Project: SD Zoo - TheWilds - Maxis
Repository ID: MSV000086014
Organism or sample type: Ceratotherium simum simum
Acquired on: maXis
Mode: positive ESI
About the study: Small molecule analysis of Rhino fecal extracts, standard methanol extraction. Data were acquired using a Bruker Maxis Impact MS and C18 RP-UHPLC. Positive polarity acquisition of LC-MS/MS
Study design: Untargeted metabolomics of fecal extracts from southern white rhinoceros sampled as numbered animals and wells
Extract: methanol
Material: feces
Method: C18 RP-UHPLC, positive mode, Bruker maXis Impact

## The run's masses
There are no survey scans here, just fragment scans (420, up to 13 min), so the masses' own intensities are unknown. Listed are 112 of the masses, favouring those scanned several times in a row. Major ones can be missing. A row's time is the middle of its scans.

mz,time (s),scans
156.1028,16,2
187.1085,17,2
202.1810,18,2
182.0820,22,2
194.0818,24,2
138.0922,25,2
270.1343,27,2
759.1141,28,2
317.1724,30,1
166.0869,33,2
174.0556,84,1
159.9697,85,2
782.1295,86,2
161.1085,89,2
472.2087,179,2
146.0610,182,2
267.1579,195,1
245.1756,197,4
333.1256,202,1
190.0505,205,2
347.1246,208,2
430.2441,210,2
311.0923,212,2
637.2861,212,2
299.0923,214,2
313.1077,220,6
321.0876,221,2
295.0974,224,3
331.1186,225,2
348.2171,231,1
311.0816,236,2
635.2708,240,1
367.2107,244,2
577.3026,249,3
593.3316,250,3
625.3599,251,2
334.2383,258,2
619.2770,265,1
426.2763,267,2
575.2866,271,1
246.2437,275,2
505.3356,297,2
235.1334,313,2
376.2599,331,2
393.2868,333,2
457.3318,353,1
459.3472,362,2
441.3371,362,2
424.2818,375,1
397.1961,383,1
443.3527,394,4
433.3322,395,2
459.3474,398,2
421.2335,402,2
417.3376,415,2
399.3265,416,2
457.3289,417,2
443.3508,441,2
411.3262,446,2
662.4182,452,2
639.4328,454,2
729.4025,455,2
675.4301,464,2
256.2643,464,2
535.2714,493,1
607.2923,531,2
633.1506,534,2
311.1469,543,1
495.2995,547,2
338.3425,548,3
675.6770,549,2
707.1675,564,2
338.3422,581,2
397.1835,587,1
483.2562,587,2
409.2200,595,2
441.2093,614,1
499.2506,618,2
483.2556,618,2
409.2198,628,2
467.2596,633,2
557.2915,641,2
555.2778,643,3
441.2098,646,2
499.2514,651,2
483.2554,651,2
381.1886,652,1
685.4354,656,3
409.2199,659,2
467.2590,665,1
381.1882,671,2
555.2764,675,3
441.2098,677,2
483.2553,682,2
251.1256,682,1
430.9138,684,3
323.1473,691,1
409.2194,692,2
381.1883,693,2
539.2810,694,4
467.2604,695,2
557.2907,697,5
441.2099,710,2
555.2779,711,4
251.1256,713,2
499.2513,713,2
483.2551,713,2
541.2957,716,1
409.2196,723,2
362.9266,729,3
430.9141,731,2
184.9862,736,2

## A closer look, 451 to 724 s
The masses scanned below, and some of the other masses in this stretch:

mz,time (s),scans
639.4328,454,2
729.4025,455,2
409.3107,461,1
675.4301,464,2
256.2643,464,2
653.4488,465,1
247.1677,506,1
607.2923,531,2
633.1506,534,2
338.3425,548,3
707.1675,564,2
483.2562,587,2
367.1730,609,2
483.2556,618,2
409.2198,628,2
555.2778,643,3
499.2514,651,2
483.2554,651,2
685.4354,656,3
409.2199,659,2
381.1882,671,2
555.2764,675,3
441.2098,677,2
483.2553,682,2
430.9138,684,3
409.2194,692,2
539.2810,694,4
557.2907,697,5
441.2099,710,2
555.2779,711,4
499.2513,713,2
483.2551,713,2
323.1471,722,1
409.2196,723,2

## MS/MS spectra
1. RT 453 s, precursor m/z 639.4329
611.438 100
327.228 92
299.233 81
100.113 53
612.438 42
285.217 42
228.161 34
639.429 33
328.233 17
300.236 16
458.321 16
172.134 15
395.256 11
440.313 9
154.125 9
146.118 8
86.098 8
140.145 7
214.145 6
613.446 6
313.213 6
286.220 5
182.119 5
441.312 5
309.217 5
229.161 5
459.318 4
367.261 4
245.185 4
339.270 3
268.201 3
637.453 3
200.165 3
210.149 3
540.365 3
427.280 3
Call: Ion C33H59N4O8+, likely [M+H]+ of C33H58N4O8; structure open. Class: Peptidomimetics.
Ranked candidates for C33H58N4O8 [M+H]+: Sporidesmolide-I, CC(C)CC1N=C(O)C(C(C)C)N=C(O)C(C(C)C)OC(=O)C(CC(C)C)N(C)C(=O)C(C(C)C)N=C(O)C(C(C)C)OC1=O: 0.23; CC(C)CC1NC(=O)C(C(C)C)NC(=O)CC(C)COC(=O)C(CC(C)C)N(C)C(=O)C(C(C)C)NC(=O)C(C(C)C)OC1=O: 0.22; something else: 0.55

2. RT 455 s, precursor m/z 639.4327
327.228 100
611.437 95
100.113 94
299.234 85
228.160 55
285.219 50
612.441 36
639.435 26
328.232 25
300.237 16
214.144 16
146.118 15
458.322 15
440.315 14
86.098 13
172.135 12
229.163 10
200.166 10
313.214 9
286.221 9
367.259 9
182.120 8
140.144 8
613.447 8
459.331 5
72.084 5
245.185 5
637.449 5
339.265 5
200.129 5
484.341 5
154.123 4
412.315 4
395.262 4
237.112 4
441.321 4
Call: Ion C33H59N4O8+, likely [M+H]+ of C33H58N4O8; structure open. Class: Peptidomimetics.
Ranked candidates for C33H58N4O8 [M+H]+: Sporidesmolide-I, CC(C)CC1N=C(O)C(C(C)C)N=C(O)C(C(C)C)OC(=O)C(CC(C)C)N(C)C(=O)C(C(C)C)N=C(O)C(C(C)C)OC1=O: 0.23; CC(C)CC1NC(=O)C(C(C)C)NC(=O)CC(C)COC(=O)C(CC(C)C)N(C)C(=O)C(C(C)C)NC(=O)C(C(C)C)OC1=O: 0.22; something else: 0.55

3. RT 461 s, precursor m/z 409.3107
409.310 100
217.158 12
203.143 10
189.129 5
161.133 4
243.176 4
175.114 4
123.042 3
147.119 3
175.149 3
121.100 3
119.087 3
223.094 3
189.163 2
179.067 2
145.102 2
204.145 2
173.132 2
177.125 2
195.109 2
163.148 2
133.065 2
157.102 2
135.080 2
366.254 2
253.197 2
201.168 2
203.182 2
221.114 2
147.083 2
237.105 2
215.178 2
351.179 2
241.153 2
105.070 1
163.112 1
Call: Ion formula probably C28H41O2+. A better scan would help confirm this.
Ranked candidates for C28H40O2 [M+H]+: CC1CC(=O)CC2(C)C1CCC1(C)C2CC=C2C3=C(CCC(C)(C)C3=O)CCC21C: 0.16; ganodesterone, CC(C)C(C)C=CC(C)C1CCC2C3=CC(=O)C4=CC(=O)CCC4(C)C3CCC21C: 0.05; CC1(C)CC(=O)C2=C(C1)C1=CCC3C(C)(CCC4C(C)(C)C(=O)CCC43C)C1CC2: 0.05; something else: 0.74

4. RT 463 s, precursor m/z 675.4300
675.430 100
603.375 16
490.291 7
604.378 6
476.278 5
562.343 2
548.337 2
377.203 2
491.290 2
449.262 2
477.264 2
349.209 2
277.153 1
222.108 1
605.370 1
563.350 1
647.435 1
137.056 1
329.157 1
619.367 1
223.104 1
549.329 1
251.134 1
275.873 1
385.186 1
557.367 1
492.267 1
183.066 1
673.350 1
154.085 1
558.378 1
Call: Ion C34H60N4NaO8+, likely [M+Na]+ of C34H60N4O8; structure open. Class: Peptidomimetics.
Ranked candidates for C34H60N4O8 [M+Na]+: CC(C)CC1NC(=O)C(C(C)C)NC(=O)C(C(C)C)OC(=O)C(CC(C)C)N(C)C(=O)C(C(C)C)NC(=O)C(CC(C)C)OC1=O: 0.06; Sporidesmolide II, CCC(C)C1N=C(O)C(C(C)C)OC(=O)C(CC(C)C)N(C)C(=O)C(C(C)C)N=C(O)C(C(C)C)OC(=O)C(CC(C)C)N=C1O: 0.05; CC(C)CC1C(=O)OC(C(C)C)C(=O)NC(C(C)C)C(=O)N(C)C(CC(C)C)C(=O)OC(C(C)C)C(=O)NC(C(C)C)C(=O)N1C (in silico): 0.04; CCC(C)C1C(=O)OC(C(C)C)C(=O)NC(C(C)C)C(=O)N(C)C(CC(C)C)C(=O)OC(C(C)C)C(=O)NC(C(C)C)C(=O)N1C (in silico): 0.03; something else: 0.82

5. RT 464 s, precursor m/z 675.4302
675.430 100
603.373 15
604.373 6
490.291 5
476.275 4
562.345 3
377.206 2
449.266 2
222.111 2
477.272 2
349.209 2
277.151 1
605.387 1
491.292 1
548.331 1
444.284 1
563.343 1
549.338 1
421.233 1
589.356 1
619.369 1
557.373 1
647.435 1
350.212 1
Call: Ion C34H60N4NaO8+, likely [M+Na]+ of C34H60N4O8; structure open. Class: Peptidomimetics.
Ranked candidates for C34H60N4O8 [M+Na]+: CC(C)CC1NC(=O)C(C(C)C)NC(=O)C(C(C)C)OC(=O)C(CC(C)C)N(C)C(=O)C(C(C)C)NC(=O)C(CC(C)C)OC1=O: 0.06; Sporidesmolide II, CCC(C)C1N=C(O)C(C(C)C)OC(=O)C(CC(C)C)N(C)C(=O)C(C(C)C)N=C(O)C(C(C)C)OC(=O)C(CC(C)C)N=C1O: 0.05; CC(C)CC1C(=O)OC(C(C)C)C(=O)NC(C(C)C)C(=O)N(C)C(CC(C)C)C(=O)OC(C(C)C)C(=O)NC(C(C)C)C(=O)N1C (in silico): 0.04; CCC(C)C1C(=O)OC(C(C)C)C(=O)NC(C(C)C)C(=O)N(C)C(CC(C)C)C(=O)OC(C(C)C)C(=O)NC(C(C)C)C(=O)N1C (in silico): 0.03; something else: 0.82

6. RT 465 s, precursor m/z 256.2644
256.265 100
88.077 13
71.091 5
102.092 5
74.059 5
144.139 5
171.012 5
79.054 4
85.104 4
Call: [M+H]+ of C16H33NO; probably Palmitamide, CCCCCCCCCCCCCCCC(N)=O or a near isomer. Class: Fatty Acyls.

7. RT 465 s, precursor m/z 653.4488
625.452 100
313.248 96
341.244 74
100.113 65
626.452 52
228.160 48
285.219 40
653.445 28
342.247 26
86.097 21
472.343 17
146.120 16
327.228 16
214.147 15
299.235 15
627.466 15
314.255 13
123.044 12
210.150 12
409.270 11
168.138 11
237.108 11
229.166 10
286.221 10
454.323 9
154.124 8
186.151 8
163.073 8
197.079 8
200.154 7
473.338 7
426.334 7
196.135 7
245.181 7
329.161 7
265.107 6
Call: Comes out with scan 4, and the two masses fit one molecule, C34H60N4O8, as [M+Na]+ there and [M+H]+ here. Losses from the precursor: CO to 625.452. [M+H]+ of C34H60N4O8; a weak lead is Sporidesmolide II, CCC(C)C1N=C(O)C(C(C)C)OC(=O)C(CC(C)C)N(C)C(=O)C(C(C)C)N=C(O)C(C(C)C)OC(=O)C(CC(C)C)N=C1O or something close to it. Class: Peptidomimetics.
Ranked candidates for C34H60N4O8 [M+H]+: Sporidesmolide II, CCC(C)C1N=C(O)C(C(C)C)OC(=O)C(CC(C)C)N(C)C(=O)C(C(C)C)N=C(O)C(C(C)C)OC(=O)C(CC(C)C)N=C1O: 0.41; CC(C)CC1NC(=O)C(C(C)C)NC(=O)C(C(C)C)OC(=O)C(CC(C)C)N(C)C(=O)C(C(C)C)NC(=O)C(CC(C)C)OC1=O: 0.10; something else: 0.49

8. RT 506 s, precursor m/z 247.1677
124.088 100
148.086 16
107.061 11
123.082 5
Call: Ion formula probably C12H19N6+.

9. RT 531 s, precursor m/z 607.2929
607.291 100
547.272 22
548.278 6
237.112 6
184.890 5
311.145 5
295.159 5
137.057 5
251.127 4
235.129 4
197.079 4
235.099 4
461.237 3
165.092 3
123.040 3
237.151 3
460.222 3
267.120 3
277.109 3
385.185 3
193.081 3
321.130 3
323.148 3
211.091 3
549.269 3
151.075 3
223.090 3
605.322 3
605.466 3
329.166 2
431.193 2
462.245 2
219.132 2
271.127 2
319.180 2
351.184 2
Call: Losses from the precursor: C2H4O2 to 547.272, C6H10O4 to 461.237.

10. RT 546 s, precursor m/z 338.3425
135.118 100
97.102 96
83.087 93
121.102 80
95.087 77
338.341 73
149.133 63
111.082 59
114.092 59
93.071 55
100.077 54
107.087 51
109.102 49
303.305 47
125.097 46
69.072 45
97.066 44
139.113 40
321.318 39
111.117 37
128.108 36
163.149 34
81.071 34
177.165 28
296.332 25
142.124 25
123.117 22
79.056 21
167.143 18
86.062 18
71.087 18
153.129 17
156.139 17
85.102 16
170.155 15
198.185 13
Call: C22H43NO, seen as [M+H]+: FA 22:1 amide. Belongs to fatty acid amide.

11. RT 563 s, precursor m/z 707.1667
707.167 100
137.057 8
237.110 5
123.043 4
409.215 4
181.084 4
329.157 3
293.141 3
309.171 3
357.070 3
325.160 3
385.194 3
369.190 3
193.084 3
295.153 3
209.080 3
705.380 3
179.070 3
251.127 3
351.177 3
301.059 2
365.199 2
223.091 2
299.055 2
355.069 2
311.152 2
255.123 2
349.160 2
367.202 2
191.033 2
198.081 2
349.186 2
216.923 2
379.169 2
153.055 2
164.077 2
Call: Ranked ion formulas (unconfirmed): C22H36N4O20P+ 0.08.

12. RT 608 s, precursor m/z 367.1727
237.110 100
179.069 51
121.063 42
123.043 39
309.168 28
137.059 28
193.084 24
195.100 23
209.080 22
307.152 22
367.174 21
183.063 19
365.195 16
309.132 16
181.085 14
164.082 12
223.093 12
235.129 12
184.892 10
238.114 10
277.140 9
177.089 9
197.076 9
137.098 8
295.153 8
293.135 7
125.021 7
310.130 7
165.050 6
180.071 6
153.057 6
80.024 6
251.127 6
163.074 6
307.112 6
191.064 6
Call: Losses from the precursor: C2H4O2 to 307.152, C5H8O4 to 235.129. Ion C17H28NaO7+, likely [M+Na]+ of C17H28O7; structure open. A better scan would help confirm this.

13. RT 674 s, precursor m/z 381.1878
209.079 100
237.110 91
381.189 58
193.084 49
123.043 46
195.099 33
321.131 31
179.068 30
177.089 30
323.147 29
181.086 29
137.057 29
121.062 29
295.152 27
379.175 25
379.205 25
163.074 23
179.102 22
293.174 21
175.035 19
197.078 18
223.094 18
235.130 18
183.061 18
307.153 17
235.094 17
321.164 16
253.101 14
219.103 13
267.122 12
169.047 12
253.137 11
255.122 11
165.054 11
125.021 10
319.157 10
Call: Losses from the precursor: C6H10O4 to 235.130. Ion C18H30NaO7+, likely [M+Na]+ of C18H30O7; structure open. A better scan would help confirm this.

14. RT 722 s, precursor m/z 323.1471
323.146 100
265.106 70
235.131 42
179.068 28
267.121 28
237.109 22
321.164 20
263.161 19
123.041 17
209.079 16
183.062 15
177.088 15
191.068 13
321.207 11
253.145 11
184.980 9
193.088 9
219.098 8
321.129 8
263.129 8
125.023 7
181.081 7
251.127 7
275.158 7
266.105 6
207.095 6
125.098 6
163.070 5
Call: Losses from the precursor: C2H4O2 to 263.129, C6H10O4 to 177.088. Ion C15H24NaO6+, likely [M+Na]+ of C15H24O6; structure open. A better scan would help confirm this.

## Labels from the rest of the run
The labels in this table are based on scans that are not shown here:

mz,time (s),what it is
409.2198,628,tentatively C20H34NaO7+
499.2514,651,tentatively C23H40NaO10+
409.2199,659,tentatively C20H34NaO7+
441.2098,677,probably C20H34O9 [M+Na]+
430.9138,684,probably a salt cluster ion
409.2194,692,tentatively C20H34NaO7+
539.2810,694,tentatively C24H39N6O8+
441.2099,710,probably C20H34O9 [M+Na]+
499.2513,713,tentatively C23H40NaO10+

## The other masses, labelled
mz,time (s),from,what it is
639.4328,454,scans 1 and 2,probably C33H58N4O8 [M+H]+
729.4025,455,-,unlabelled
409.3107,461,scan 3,tentatively C28H41O2+
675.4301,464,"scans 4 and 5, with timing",probably [M+Na]+ of the molecule that gives 653.4488 (tentatively Sporidesmolide II or an isomer)
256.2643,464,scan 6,"likely Palmitamide or an isomer, C16H33NO [M+H]+, usually a lab contaminant"
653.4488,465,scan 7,"tentatively Sporidesmolide II or an isomer, C34H60N4O8 [M+H]+"
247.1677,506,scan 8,tentatively C12H19N6+
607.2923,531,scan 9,unlabelled
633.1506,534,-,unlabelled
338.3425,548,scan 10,"putatively FA 22:1 amide, C22H43NO [M+H]+, usually a lab contaminant"
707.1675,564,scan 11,unlabelled
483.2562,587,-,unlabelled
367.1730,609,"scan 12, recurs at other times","probably C17H28O7 [M+Na]+ (perhaps background, or a peak's tail)"
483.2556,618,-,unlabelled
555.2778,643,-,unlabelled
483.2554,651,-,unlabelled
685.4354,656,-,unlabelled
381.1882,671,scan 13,probably C18H30O7 [M+Na]+
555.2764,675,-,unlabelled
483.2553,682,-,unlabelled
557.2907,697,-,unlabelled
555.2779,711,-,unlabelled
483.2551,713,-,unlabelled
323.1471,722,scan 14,probably C15H24O6 [M+Na]+
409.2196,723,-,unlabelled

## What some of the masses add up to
- At 465 s, 2 masses probably come from one molecule, tentatively Sporidesmolide II or an isomer (C34H60N4O8): 653.4488 [M+H]+ and 675.4301 [M+Na]+.